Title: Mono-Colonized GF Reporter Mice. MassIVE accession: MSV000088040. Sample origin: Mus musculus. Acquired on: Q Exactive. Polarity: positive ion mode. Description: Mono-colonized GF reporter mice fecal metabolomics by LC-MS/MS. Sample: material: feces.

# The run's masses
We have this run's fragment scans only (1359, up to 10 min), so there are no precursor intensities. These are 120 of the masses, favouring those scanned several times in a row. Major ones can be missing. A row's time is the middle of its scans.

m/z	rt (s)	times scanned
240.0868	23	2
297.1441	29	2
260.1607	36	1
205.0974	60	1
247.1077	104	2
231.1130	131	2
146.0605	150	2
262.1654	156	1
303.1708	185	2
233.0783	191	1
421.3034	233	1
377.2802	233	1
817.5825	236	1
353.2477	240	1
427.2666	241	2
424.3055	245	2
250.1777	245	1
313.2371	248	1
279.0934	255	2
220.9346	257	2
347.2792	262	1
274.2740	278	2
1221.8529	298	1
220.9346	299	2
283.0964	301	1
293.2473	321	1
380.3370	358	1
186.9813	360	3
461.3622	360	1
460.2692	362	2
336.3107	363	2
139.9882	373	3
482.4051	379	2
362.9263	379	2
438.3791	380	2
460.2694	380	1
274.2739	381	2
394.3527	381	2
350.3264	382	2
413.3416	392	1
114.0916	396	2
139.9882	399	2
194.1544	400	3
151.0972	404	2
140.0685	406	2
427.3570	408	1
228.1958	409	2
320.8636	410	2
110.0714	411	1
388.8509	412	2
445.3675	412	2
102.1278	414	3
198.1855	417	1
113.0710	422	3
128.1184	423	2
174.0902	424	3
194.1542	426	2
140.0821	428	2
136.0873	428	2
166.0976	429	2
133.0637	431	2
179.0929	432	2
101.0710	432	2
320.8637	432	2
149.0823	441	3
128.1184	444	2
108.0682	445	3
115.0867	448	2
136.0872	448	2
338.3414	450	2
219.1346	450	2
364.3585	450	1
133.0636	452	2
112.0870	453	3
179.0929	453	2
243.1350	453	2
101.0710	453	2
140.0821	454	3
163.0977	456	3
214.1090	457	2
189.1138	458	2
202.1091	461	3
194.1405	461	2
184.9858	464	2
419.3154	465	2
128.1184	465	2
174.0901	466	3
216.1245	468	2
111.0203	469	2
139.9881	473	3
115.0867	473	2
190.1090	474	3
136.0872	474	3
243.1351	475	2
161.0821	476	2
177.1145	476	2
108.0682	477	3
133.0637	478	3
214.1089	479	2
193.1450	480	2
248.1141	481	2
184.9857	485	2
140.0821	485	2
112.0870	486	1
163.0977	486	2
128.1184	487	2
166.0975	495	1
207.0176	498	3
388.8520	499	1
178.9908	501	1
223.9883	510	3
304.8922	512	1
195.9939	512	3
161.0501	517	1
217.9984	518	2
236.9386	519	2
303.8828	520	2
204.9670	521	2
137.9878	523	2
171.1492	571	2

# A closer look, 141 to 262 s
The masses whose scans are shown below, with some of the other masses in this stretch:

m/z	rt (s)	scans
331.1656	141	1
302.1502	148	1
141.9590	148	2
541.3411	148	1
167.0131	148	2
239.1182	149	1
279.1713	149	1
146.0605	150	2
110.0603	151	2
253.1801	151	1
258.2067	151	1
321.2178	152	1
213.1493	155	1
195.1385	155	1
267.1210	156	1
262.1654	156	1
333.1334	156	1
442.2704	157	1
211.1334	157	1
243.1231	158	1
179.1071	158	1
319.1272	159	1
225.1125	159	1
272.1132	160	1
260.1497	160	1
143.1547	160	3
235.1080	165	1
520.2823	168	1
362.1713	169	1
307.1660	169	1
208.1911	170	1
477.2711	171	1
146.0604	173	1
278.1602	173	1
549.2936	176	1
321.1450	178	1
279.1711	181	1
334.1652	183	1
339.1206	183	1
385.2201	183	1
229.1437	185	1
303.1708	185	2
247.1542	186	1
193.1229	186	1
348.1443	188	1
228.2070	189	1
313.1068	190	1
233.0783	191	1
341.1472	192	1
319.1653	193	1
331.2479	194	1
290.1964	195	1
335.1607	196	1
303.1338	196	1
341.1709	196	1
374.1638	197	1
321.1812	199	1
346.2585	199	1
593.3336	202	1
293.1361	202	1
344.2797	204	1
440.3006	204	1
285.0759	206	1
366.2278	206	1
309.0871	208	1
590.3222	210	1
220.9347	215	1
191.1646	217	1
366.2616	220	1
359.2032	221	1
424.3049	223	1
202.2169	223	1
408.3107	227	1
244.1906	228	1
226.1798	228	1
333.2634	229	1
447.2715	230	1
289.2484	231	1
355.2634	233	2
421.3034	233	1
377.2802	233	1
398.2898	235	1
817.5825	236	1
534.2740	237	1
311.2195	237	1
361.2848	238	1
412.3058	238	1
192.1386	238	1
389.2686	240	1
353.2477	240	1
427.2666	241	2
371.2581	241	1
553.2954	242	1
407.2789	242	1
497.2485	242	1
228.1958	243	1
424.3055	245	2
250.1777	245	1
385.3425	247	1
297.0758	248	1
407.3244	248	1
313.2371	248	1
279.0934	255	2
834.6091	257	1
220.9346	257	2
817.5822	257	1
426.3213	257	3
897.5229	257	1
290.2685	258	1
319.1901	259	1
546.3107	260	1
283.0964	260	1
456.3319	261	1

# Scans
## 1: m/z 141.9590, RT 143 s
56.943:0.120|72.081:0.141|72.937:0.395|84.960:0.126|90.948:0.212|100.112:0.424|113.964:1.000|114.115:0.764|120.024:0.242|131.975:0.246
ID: Reads as inorganic or metal-containing ion.

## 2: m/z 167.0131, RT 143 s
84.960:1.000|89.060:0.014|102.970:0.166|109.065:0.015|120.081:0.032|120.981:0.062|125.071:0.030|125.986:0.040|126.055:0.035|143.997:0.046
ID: Reads as inorganic or metal-containing ion.

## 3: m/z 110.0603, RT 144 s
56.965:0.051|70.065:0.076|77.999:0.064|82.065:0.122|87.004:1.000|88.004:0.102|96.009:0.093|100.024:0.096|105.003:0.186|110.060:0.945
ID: The ion is C6H8NO+. A better scan would help confirm this. Some main peaks are unassigned, so the spectrum may be mixed.

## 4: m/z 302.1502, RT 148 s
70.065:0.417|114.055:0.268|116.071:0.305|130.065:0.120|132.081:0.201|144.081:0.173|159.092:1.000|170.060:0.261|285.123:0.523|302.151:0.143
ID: trp-pro, NC(Cc1c[nH]c2ccccc12)C(=O)N1CCCC1C(=O)O or a close isomer (C16H19N3O3, [M+H]+). Likely class: Carboxylic acids and derivatives.
Annotated peaks:
m/z 302.151 precursor
m/z 285.123 C16H17N2O3+
m/z 170.060 C11H8NO+
m/z 159.092 C10H11N2+
m/z 144.081 C10H10N+
m/z 132.081 C9H10N+
m/z 130.065 C9H8N+
m/z 116.071 C5H10NO2+
m/z 114.055 C5H8NO2+
m/z 70.065 C4H8N+

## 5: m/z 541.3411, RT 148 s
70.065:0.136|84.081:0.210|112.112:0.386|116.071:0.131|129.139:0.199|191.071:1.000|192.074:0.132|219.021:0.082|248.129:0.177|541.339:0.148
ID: By mass alone: 129.139 C7H17N2+, 116.071 C5H10NO2+, 112.112 C7H14N+, 84.081 C5H10N+, 70.065 C4H8N+.

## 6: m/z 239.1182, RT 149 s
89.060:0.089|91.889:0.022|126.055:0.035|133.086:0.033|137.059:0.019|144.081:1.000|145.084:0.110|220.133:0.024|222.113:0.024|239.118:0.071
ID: Ion formula probably C15H15N2O+.
Chance of each structure for C15H14N2O [M+H]+:
O=c1ccccn1CCc1c[nH]c2ccccc12 (in silico) (0.11)
1-[2-(1H-indol-3-yl)ethyl]pyrrole-2-carbaldehyde, O=Cc1cccn1CCc1c[nH]c2ccccc12 (0.05)
something else (0.84)
Annotated peaks:
m/z 239.118 precursor
m/z 144.081 C10H10N+

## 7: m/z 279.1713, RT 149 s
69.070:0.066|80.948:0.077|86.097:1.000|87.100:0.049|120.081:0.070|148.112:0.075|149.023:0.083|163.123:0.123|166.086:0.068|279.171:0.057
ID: Likely formula C15H22N2O3 ([M+H]+, ion C15H23N2O3+). Likely class: Carboxylic acids and derivatives.
Chance of each structure for C15H22N2O3 [M+H]+:
H-Leu-Phe-OH, CC(C)CC(N)C(=O)NC(Cc1ccccc1)C(=O)O (0.20)
H-Ile-Phe, CCC(C)C(N)C(=O)NC(Cc1ccccc1)C(=O)O (0.12)
something else (0.68)
Annotated peaks:
m/z 279.171 precursor
m/z 166.086 C9H12NO2+
m/z 163.123 C10H15N2+
m/z 149.023 C8H5O3+
m/z 148.112 C10H14N+
m/z 120.081 C8H10N+
m/z 86.097 C5H12N+
m/z 69.070 C5H9+

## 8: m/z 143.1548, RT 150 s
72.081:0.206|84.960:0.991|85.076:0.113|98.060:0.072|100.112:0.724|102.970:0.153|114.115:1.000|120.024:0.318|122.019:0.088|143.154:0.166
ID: Likely formula C8H18N2 ([M+H]+, ion C8H19N2+).
Annotated peaks:
m/z 143.154 precursor
m/z 100.112 C6H14N+
m/z 85.076 C4H9N2+
m/z 72.081 C4H10N+

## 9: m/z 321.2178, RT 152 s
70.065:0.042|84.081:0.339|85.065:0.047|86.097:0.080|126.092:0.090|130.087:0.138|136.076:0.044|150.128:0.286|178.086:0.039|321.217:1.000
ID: Likely formula C18H28N2O3 ([M+H]+, ion C18H29N2O3+).
Annotated peaks:
m/z 321.217 precursor
m/z 178.086 C10H12NO2+
m/z 150.128 C10H16N+
m/z 136.076 C8H10NO+
m/z 130.087 C6H12NO2+
m/z 126.092 C7H12NO+
m/z 86.097 C5H12N+
m/z 85.065 C5H9O+
m/z 84.081 C5H10N+
m/z 70.065 C4H8N+

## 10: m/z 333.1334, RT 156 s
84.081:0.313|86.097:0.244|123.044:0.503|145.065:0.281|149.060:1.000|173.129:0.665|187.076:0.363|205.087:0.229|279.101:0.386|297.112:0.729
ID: Neutral losses: 2 H2O to 297.112, C6H10O4 to 187.076. By mass alone: 173.129 C8H17N2O2+, 123.044 C7H7O2+, 86.097 C5H12N+, 84.081 C5H10N+.

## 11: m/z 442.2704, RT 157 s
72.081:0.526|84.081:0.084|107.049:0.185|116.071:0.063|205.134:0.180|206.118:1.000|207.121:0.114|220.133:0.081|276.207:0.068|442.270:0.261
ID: Likely formula C25H35N3O4 ([M+H]+, ion C25H36N3O4+). Likely class: Phenols.
Chance of each structure for C25H35N3O4 [M+H]+:
NCCCCN(CCCNC(=O)CCc1ccc(O)cc1)C(=O)CCc1ccc(O)cc1 (in silico) (0.17)
O=C(CCc1ccc(O)cc1)NCCCCNCCCNC(=O)CCc1ccc(O)cc1 (in silico) (0.03)
something else (0.80)
Annotated peaks:
m/z 442.270 precursor
m/z 276.207 C16H26N3O+
m/z 220.133 C13H18NO2+
m/z 206.118 C12H16NO2+
m/z 205.134 C12H17N2O+
m/z 116.071 C5H10NO2+
m/z 107.049 C7H7O+
m/z 84.081 C5H10N+
m/z 72.081 C4H10N+

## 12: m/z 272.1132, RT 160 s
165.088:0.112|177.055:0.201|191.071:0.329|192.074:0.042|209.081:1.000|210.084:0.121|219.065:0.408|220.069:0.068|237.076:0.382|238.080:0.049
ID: Likely formula C12H14O6 ([M+NH4]+, ion C12H18NO6+). Likely class: Phenylpropanoic acids.
Annotated peaks:
m/z 237.076 C12H13O5+
m/z 219.065 C12H11O4+
m/z 209.081 C11H13O4+
m/z 191.071 C11H11O3+
m/z 177.055 C10H9O3+

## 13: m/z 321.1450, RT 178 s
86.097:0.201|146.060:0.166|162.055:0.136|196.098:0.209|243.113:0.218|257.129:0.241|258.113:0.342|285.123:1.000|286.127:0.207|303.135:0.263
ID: Likely formula C16H20N2O5 ([M+H]+, ion C16H21N2O5+).
Annotated peaks:
m/z 303.135 C16H19N2O4+
m/z 285.123 C16H17N2O3+
m/z 258.113 C15H16NO3+
m/z 257.129 C15H17N2O2+
m/z 243.113 C14H15N2O2+
m/z 196.098 C10H14NO3+
m/z 162.055 C9H8NO2+
m/z 146.060 C9H8NO+
m/z 86.097 C5H12N+

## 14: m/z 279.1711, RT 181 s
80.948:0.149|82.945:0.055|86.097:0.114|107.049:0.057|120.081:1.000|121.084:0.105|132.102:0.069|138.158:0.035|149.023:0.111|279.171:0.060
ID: [M+H]+ of C15H22N2O3; a weak lead is H-Phe-Leu-OH, CC(C)CC(NC(=O)C(N)Cc1ccccc1)C(=O)O or something close to it.
Annotated peaks:
m/z 279.171 precursor
m/z 149.023 C8H5O3+
m/z 132.102 C6H14NO2+
m/z 120.081 C8H10N+
m/z 107.049 C7H7O+
m/z 86.097 C5H12N+

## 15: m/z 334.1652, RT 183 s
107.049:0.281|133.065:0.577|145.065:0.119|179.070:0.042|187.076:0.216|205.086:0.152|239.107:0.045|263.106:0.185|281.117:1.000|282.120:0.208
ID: Likely formula C18H20O5 ([M+NH4]+, ion C18H24NO5+).
Annotated peaks:
m/z 281.117 C18H17O3+
m/z 263.106 C18H15O2+
m/z 239.107 C16H15O2+
m/z 205.086 C12H13O3+
m/z 187.076 C12H11O2+
m/z 179.070 C10H11O3+
m/z 145.065 C10H9O+
m/z 133.065 C9H9O+
m/z 107.049 C7H7O+

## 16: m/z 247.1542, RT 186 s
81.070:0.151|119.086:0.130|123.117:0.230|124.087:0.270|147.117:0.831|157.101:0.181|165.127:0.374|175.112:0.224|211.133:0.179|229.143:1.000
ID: Likely formula C12H22O5 ([M+H]+, ion C12H23O5+).
Annotated peaks:
m/z 229.143 C12H21O4+
m/z 211.133 C12H19O3+
m/z 175.112 C12H15O+
m/z 165.127 C11H17O+
m/z 157.101 C12H13+
m/z 147.117 C11H15+
m/z 123.117 C9H15+
m/z 119.086 C9H11+
m/z 81.070 C6H9+

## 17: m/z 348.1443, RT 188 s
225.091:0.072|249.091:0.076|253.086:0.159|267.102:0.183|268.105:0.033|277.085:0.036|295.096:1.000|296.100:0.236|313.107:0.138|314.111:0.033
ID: Likely formula C18H18O6 ([M+NH4]+, ion C18H22NO6+).
Chance of each structure for C18H18O6 [M+NH4]+:
O=C(O)CCc1ccc(Oc2cc(CCC(=O)O)ccc2O)cc1 (0.09)
O=C(O)CCc1ccc(O)c(-c2cc(CCC(=O)O)ccc2O)c1 (0.08)
O=C(O)CC(c1cccc(O)c1)C(CC(=O)O)c1cccc(O)c1 (in silico) (0.03)
something else (0.80)
Annotated peaks:
m/z 313.107 C18H17O5+
m/z 295.096 C18H15O4+
m/z 267.102 C17H15O3+
m/z 253.086 C16H13O3+
m/z 249.091 C17H13O2+
m/z 225.091 C15H13O2+

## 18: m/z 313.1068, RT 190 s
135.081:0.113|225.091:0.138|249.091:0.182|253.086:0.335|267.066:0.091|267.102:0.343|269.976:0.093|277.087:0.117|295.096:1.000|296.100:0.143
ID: Appears at about the same time as scan 17, and the two masses fit one molecule, C18H18O6, as [M+NH4]+ there and [M+H-H2O]+ here. That would make the ion C18H17O5+.
Annotated peaks:
m/z 295.096 C18H15O4+
m/z 277.087 C18H13O3+
m/z 267.102 C17H15O3+
m/z 267.066 C16H11O4+
m/z 253.086 C16H13O3+
m/z 249.091 C17H13O2+
m/z 225.091 C15H13O2+
m/z 135.081 C9H11O+

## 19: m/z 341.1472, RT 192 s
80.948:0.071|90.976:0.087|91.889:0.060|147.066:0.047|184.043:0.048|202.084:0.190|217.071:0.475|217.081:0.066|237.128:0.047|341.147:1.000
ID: Likely formula C17H22N2O4 ([M+Na]+, ion C17H22N2NaO4+). This ion alone may not settle the call.
Annotated peaks:
m/z 341.147 precursor
m/z 217.071 C10H12NNaO3+•
m/z 202.084 C10H13NNaO2+
m/z 147.066 C6H11O4+

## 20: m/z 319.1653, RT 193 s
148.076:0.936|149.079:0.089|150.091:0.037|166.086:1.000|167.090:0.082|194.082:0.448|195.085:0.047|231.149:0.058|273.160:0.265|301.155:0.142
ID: Elutes with scan 19, and the two masses fit one molecule, C17H22N2O4, as [M+Na]+ there and [M+H]+ here. That would make the ion C17H23N2O4+.
Annotated peaks:
m/z 301.155 C17H21N2O3+
m/z 273.160 C16H21N2O2+
m/z 231.149 C14H19N2O+
m/z 194.082 C10H12NO3+
m/z 166.086 C9H12NO2+
m/z 148.076 C9H10NO+

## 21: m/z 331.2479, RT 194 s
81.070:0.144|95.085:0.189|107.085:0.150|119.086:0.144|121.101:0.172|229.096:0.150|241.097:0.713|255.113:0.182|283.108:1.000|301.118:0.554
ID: By mass alone: 121.101 C9H13+, 119.086 C9H11+, 107.085 C8H11+, 95.085 C7H11+, 81.070 C6H9+.

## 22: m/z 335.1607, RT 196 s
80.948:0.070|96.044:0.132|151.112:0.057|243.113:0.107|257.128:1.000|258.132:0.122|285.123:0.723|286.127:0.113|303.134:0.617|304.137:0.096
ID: Likely formula C17H22N2O5 ([M+H]+, ion C17H23N2O5+).
Annotated peaks:
m/z 303.134 C16H19N2O4+
m/z 285.123 C16H17N2O3+
m/z 257.128 C15H17N2O2+
m/z 243.113 C14H15N2O2+
m/z 151.112 C10H15O+
m/z 96.044 C5H6NO+

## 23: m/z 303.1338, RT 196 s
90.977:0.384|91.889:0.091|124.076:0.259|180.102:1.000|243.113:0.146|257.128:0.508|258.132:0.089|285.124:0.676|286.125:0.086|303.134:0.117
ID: Likely formula C16H18N2O4 ([M+H]+, ion C16H19N2O4+).
Annotated peaks:
m/z 303.134 precursor
m/z 285.124 C16H17N2O3+
m/z 257.128 C15H17N2O2+
m/z 243.113 C14H15N2O2+
m/z 180.102 C10H14NO2+
m/z 124.076 C7H10NO+

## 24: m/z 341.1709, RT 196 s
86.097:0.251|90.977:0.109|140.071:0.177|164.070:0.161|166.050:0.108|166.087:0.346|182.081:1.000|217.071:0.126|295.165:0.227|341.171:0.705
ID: The ion is C16H25N2O6+. Likely class: Carboxylic acids and derivatives.
Annotated peaks:
m/z 341.171 precursor
m/z 295.165 C15H23N2O4+
m/z 217.071 C9H13O6+
m/z 182.081 C9H12NO3+
m/z 166.087 C9H12NO2+
m/z 166.050 C8H8NO3+
m/z 164.070 C9H10NO2+
m/z 140.071 C7H10NO2+
m/z 86.097 C5H12N+

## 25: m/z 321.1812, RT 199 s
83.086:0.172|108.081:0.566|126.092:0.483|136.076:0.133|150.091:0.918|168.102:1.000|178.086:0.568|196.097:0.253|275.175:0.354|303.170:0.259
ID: Likely formula C17H24N2O4 ([M+H]+, ion C17H25N2O4+).
Annotated peaks:
m/z 303.170 C17H23N2O3+
m/z 275.175 C16H23N2O2+
m/z 196.097 C10H14NO3+
m/z 178.086 C10H12NO2+
m/z 168.102 C9H14NO2+
m/z 150.091 C9H12NO+
m/z 136.076 C8H10NO+
m/z 126.092 C7H12NO+
m/z 108.081 C7H10N+
m/z 83.086 C6H11+

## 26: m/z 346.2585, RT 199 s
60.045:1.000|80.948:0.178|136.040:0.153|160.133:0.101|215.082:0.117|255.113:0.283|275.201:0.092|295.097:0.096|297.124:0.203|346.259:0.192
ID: Ion formula probably C18H36NO5+.
Annotated peaks:
m/z 346.259 precursor
m/z 275.201 C18H27O2+
m/z 160.133 C8H18NO2+
m/z 136.040 C7H6NO2+
m/z 60.045 C2H6NO+

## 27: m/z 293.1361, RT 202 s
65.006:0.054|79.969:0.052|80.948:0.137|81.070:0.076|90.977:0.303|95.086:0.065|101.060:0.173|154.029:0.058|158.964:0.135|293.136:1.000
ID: The ion is C14H22NaO5+. This ion alone may not settle the call.

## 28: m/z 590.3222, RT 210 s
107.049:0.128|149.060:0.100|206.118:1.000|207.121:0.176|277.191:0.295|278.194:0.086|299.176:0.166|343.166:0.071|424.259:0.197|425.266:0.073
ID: By mass alone: 107.049 C7H7O+.

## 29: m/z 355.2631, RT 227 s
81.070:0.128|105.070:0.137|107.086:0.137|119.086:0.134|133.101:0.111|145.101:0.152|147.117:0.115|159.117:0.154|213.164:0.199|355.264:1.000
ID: The ion is C24H35O2+. Likely class: Steroids and steroid derivatives. May be an in-source fragment.
Annotated peaks:
m/z 355.264 precursor
m/z 213.164 C16H21+
m/z 159.117 C12H15+
m/z 147.117 C11H15+
m/z 145.101 C11H13+
m/z 133.101 C10H13+
m/z 119.086 C9H11+
m/z 107.086 C8H11+
m/z 105.070 C8H9+
m/z 81.070 C6H9+

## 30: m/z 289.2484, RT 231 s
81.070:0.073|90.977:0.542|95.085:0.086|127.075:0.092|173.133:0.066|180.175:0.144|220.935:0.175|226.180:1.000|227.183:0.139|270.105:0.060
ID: The ion is C15H33N2O3+. May be an in-source fragment.
Annotated peaks:
m/z 226.180 C13H24NO2+
m/z 180.175 C12H22N+
m/z 127.075 C7H11O2+
m/z 95.085 C7H11+
m/z 81.070 C6H9+

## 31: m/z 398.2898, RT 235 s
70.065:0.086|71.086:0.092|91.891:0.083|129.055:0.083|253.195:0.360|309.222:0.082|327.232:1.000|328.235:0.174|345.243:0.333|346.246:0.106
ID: Likely formula C22H36O5 ([M+NH4]+, ion C22H40NO5+). Likely class: Steroids and steroid derivatives.
Chance of each structure for C22H36O5 [M+NH4]+:
Bisnorcholic acid, CC(C(=O)O)C1CCC2C3C(O)CC4CC(O)CCC4(C)C3CC(O)C12C (0.18)
Dinoravicholic acid, CC(C(=O)O)C1C(O)CC2C3C(O)CC4CC(O)CCC4(C)C3CCC21C (0.05)
CC12CCC(O)CC1CC(O)C1C3CCC(CCCC(=O)O)C3C(O)CC12 (0.05)
Dinorhyocholic acid, CC(C(=O)O)C1CCC2C3C(O)C(O)C4CC(O)CCC4(C)C3CCC12C (0.03)
CC(C(=O)O)C1CCC2C3CCC4CC(O)(O)CCC4(C)C3CC(O)C12C (0.03)
something else (0.66)
Annotated peaks:
m/z 345.243 C22H33O3+
m/z 327.232 C22H31O2+
m/z 309.222 C22H29O+
m/z 253.195 C19H25+
m/z 129.055 C6H9O3+
m/z 71.086 C5H11+

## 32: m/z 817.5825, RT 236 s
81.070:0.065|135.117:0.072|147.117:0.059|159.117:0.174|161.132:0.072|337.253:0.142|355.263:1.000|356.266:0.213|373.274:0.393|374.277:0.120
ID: The ion is C48H81O10+.
Annotated peaks:
m/z 373.274 C24H37O3+
m/z 355.263 C24H35O2+
m/z 337.253 C24H33O+
m/z 161.132 C12H17+
m/z 159.117 C12H15+
m/z 147.117 C11H15+
m/z 135.117 C10H15+
m/z 81.070 C6H9+

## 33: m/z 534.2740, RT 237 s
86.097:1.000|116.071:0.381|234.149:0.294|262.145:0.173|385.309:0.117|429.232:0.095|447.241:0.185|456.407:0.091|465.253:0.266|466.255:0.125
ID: By mass alone: 116.071 C5H10NO2+, 86.097 C5H12N+.

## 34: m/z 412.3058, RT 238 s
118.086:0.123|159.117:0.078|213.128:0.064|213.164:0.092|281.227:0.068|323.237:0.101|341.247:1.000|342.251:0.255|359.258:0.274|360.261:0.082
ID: The ion is C23H42NO5+. Likely class: Steroids and steroid derivatives.
Annotated peaks:
m/z 359.258 C23H35O3+
m/z 341.247 C23H33O2+
m/z 323.237 C23H31O+
m/z 281.227 C21H29+
m/z 213.164 C16H21+
m/z 213.128 C15H17O+
m/z 159.117 C12H15+

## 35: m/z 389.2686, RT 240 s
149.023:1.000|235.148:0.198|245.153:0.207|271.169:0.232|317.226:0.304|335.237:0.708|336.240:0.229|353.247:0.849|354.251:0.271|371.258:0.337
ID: The ion is C24H37O4+. Likely class: Steroids and steroid derivatives.
Annotated peaks:
m/z 371.258 C24H35O3+
m/z 353.247 C24H33O2+
m/z 335.237 C24H31O+
m/z 317.226 C24H29+
m/z 271.169 C18H23O2+
m/z 245.153 C16H21O2+
m/z 149.023 C8H5O3+

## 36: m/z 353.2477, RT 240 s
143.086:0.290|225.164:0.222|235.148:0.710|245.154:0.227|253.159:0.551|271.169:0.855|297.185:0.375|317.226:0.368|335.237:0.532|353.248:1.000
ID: The ion is C24H33O2+. Likely class: Steroids and steroid derivatives.
Annotated peaks:
m/z 353.248 precursor
m/z 335.237 C24H31O+
m/z 317.226 C24H29+
m/z 297.185 C20H25O2+
m/z 271.169 C18H23O2+
m/z 253.159 C18H21O+
m/z 245.154 C16H21O2+
m/z 235.148 C18H19+
m/z 225.164 C17H21+
m/z 143.086 C11H11+

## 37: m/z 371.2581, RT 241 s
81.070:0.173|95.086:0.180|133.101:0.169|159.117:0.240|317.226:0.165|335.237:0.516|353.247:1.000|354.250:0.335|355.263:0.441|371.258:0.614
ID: The ion is C24H35O3+. Likely class: Steroids and steroid derivatives.
Annotated peaks:
m/z 371.258 precursor
m/z 353.247 C24H33O2+
m/z 335.237 C24H31O+
m/z 317.226 C24H29+
m/z 159.117 C12H15+
m/z 133.101 C10H13+
m/z 95.086 C7H11+
m/z 81.070 C6H9+

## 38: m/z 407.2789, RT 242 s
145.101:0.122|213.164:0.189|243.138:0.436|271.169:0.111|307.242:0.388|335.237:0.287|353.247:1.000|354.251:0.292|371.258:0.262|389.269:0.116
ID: C24H38O5, seen as [M+H]+. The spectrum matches 3-alpha-7-beta-12-keto, CC(CCC(=O)O)C1CCC2C3C(O)CC4CC(O)CCC4(C)C3CC(=O)C12C (MSI level 2). Class: Steroids and steroid derivatives.
Annotated peaks:
m/z 389.269 C24H37O4+
m/z 371.258 C24H35O3+
m/z 353.247 C24H33O2+
m/z 335.237 C24H31O+
m/z 307.242 C23H31+
m/z 213.164 C16H21+
m/z 145.101 C11H13+

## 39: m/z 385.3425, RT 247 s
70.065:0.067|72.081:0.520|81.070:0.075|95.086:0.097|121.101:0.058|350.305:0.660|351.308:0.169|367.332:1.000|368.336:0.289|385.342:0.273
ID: Likely formula C22H44N2O3 ([M+H]+, ion C22H45N2O3+).
Annotated peaks:
m/z 385.342 precursor
m/z 367.332 C22H43N2O2+
m/z 350.305 C22H40NO2+
m/z 121.101 C9H13+
m/z 95.086 C7H11+
m/z 81.070 C6H9+
m/z 72.081 C4H10N+
m/z 70.065 C4H8N+

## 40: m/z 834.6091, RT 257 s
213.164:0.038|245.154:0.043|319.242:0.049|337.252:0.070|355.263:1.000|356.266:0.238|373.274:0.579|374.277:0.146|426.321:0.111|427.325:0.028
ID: The ion is C48H84NO10+.
Annotated peaks:
m/z 426.321 C24H44NO5+
m/z 373.274 C24H37O3+
m/z 355.263 C24H35O2+
m/z 337.252 C24H33O+
m/z 319.242 C24H31+
m/z 245.154 C16H21O2+

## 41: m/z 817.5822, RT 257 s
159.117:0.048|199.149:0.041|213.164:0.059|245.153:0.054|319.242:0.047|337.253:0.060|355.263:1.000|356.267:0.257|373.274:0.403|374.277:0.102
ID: The ion is C48H81O10+. Likely class: Steroids and steroid derivatives.
Annotated peaks:
m/z 373.274 C24H37O3+
m/z 355.263 C24H35O2+
m/z 337.253 C24H33O+
m/z 319.242 C24H31+
m/z 245.153 C16H21O2+
m/z 213.164 C16H21+
m/z 199.149 C15H19+
m/z 159.117 C12H15+

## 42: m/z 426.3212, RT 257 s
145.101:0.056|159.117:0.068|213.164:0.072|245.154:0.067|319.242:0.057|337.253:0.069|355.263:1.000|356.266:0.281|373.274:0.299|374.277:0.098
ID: Neutral formula C24H40O5 ([M+NH4]+); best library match cholic acid, SMILES CC(CCC(=O)O)C1CCC2C3C(O)CC4CC(O)CCC4(C)C3CC(O)C12C. Compound class: Lipids and lipid-like molecules > Steroids and steroid derivatives.
Annotated peaks:
m/z 373.274 C24H37O3+
m/z 355.263 C24H35O2+
m/z 337.253 C24H33O+
m/z 213.164 C16H21+
m/z 159.117 C12H15+
m/z 145.101 C11H13+

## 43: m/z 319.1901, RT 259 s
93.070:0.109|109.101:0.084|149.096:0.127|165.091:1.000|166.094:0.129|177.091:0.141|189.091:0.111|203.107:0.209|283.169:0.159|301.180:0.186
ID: The ion is C19H27O4+.
Annotated peaks:
m/z 301.180 C19H25O3+
m/z 283.169 C19H23O2+
m/z 203.107 C13H15O2+
m/z 189.091 C12H13O2+
m/z 177.091 C11H13O2+
m/z 165.091 C10H13O2+
m/z 149.096 C10H13O+
m/z 109.101 C8H13+
m/z 93.070 C7H9+

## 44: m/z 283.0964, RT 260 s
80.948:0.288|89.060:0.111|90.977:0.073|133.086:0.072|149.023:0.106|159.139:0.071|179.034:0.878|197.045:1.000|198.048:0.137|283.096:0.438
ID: Likely formula C17H14O4 ([M+H]+, ion C17H15O4+).

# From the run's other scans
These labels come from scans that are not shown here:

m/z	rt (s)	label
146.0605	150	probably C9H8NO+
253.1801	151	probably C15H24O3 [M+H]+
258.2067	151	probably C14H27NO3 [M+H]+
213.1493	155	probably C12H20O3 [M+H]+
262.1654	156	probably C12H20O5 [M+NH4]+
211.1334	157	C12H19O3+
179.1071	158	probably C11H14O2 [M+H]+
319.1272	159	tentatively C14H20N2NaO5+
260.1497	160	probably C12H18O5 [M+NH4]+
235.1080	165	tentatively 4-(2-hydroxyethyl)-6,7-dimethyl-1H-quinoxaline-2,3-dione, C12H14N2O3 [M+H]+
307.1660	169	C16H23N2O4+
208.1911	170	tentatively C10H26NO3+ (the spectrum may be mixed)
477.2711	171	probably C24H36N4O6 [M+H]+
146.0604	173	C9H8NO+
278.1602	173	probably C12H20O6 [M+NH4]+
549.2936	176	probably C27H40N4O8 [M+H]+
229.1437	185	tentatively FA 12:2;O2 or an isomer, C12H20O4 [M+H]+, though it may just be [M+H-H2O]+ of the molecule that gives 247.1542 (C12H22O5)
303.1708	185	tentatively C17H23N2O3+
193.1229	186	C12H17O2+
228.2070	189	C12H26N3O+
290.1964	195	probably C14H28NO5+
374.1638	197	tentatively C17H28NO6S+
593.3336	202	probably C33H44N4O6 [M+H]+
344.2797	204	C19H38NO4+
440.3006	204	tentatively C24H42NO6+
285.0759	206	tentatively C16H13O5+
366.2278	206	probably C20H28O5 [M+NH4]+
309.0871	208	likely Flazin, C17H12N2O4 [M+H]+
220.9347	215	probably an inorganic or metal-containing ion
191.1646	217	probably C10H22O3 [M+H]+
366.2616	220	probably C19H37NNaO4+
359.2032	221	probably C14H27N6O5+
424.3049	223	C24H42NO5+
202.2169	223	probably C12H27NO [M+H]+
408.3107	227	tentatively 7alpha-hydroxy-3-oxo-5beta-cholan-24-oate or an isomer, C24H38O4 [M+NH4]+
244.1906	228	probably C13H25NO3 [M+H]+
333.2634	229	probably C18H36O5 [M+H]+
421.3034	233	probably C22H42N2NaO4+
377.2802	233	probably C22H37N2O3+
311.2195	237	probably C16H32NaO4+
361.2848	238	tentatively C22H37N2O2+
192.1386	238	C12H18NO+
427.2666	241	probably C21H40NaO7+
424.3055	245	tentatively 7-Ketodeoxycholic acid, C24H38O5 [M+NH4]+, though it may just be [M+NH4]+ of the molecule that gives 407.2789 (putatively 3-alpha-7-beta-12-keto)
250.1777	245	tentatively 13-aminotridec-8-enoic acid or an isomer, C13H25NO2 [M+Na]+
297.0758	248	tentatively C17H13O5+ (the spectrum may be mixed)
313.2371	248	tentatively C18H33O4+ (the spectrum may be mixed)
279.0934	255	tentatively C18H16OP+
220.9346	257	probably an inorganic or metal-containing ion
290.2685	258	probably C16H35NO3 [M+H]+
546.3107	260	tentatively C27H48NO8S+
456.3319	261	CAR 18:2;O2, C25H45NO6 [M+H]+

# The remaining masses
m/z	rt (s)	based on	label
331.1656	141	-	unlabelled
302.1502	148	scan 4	trp-pro or an isomer, C16H19N3O3 [M+H]+
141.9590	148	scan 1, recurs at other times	probably an inorganic or metal-containing ion (perhaps background, or a peak's tail)
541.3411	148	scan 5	unlabelled
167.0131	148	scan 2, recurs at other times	probably an inorganic or metal-containing ion (perhaps background, or a peak's tail)
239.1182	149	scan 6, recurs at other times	tentatively C15H15N2O+ (perhaps background, or a peak's tail)
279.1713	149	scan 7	probably C15H22N2O3 [M+H]+
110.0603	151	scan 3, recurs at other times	probably C6H8NO+ (the spectrum may be mixed) (perhaps background, or a peak's tail)
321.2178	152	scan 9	probably C18H28N2O3 [M+H]+
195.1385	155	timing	probably [M+H-H2O]+ of the molecule that gives 213.1493 (C12H20O3)
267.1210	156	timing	probably [M+Na]+ of the molecule that gives 262.1654 (C12H20O5)
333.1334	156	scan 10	unlabelled
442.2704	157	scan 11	probably C25H35N3O4 [M+H]+
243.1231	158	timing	probably [M+H]+ of the molecule that gives 260.1497 (C12H18O5)
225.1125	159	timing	probably [M+H-H2O]+ of the molecule that gives 260.1497 (C12H18O5)
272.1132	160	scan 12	probably C12H14O6 [M+NH4]+
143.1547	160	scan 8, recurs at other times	probably C8H18N2 [M+H]+ (perhaps background, or a peak's tail)
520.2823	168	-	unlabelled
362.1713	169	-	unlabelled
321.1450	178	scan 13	probably C16H20N2O5 [M+H]+
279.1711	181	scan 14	tentatively H-Phe-Leu-OH or an isomer, C15H22N2O3 [M+H]+
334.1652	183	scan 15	probably C18H20O5 [M+NH4]+
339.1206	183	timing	probably [M+Na]+ of the molecule that gives 334.1652 (C18H20O5)
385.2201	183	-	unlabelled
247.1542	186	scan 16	probably C12H22O5 [M+H]+
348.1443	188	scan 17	probably C18H18O6 [M+NH4]+
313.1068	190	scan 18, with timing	probably [M+H-H2O]+ of the molecule that gives 348.1443 (C18H18O6)
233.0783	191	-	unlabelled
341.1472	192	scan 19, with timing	probably [M+Na]+ of the molecule that gives 319.1653 (C17H22N2O4)
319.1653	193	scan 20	probably C17H22N2O4 [M+H]+
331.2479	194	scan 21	unlabelled
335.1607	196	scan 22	probably C17H22N2O5 [M+H]+
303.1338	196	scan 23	probably C16H18N2O4 [M+H]+
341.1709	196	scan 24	C16H25N2O6+
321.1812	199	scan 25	probably C17H24N2O4 [M+H]+
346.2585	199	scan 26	tentatively C18H36NO5+
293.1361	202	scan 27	probably C14H22NaO5+
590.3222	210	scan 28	unlabelled
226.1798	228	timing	probably [M+H-H2O]+ of the molecule that gives 244.1906 (C13H25NO3)
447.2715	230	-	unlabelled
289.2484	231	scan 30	probably C15H33N2O3+
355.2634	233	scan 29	C24H35O2+
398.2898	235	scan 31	probably C22H36O5 [M+NH4]+
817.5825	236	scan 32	C48H81O10+
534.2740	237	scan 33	unlabelled
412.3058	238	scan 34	C23H42NO5+
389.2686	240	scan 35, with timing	probably [M+H-H2O]+ of the molecule that gives 407.2789 (putatively 3-alpha-7-beta-12-keto)
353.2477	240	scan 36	C24H33O2+
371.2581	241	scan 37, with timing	probably [M+H-2H2O]+ of the molecule that gives 407.2789 (putatively 3-alpha-7-beta-12-keto)
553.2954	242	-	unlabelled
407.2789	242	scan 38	putatively 3-alpha-7-beta-12-keto, C24H38O5 [M+H]+
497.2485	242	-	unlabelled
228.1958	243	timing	probably [M+H]+ of the molecule that gives 250.1777 (tentatively 13-aminotridec-8-enoic acid or an isomer)
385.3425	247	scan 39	probably C22H44N2O3 [M+H]+
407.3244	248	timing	probably [M+Na]+ of the molecule that gives 385.3425 (C22H44N2O3)
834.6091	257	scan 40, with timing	probably [2M+NH4]+ of the molecule that gives 426.3213 (putatively cholic acid)
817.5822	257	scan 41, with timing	probably [2M+H]+ of the molecule that gives 426.3213 (putatively cholic acid)
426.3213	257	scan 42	putatively cholic acid, C24H40O5 [M+NH4]+
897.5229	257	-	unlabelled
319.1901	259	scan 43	C19H27O4+
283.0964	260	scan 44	probably C17H14O4 [M+H]+

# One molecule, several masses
- At 155 s, 2 masses probably come from one molecule, C12H20O3: 213.1493 [M+H]+ and 195.1385 [M+H-H2O]+.
- At 156 s, 2 masses probably come from one molecule, C12H20O5: 262.1654 [M+NH4]+ and 267.1210 [M+Na]+.
- At 160 s, 3 masses probably come from one molecule, C12H18O5: 260.1497 [M+NH4]+, 243.1231 [M+H]+ and 225.1125 [M+H-H2O]+.
- At 183 s, 2 masses probably come from one molecule, C18H20O5: 334.1652 [M+NH4]+ and 339.1206 [M+Na]+.
- At 188 s, 2 masses probably come from one molecule, C18H18O6: 348.1443 [M+NH4]+ and 313.1068 [M+H-H2O]+.
- At 193 s, 2 masses probably come from one molecule, C17H22N2O4: 319.1653 [M+H]+ and 341.1472 [M+Na]+.
- At 228 s, 2 masses probably come from one molecule, C13H25NO3: 244.1906 [M+H]+ and 226.1798 [M+H-H2O]+.
- At 242 s, 3 masses probably come from one molecule, putatively 3-alpha-7-beta-12-keto (C24H38O5): 407.2789 [M+H]+, 389.2686 [M+H-H2O]+ and 371.2581 [M+H-2H2O]+.
- At 245 s, 2 masses probably come from one molecule, tentatively 13-aminotridec-8-enoic acid or an isomer (C13H25NO2): 250.1777 [M+Na]+ and 228.1958 [M+H]+.
- At 247 s, 2 masses probably come from one molecule, C22H44N2O3: 385.3425 [M+H]+ and 407.3244 [M+Na]+.
- At 257 s, 3 masses probably come from one molecule, putatively cholic acid (C24H40O5): 426.3213 [M+NH4]+, 817.5822 [2M+H]+ and 834.6091 [2M+NH4]+.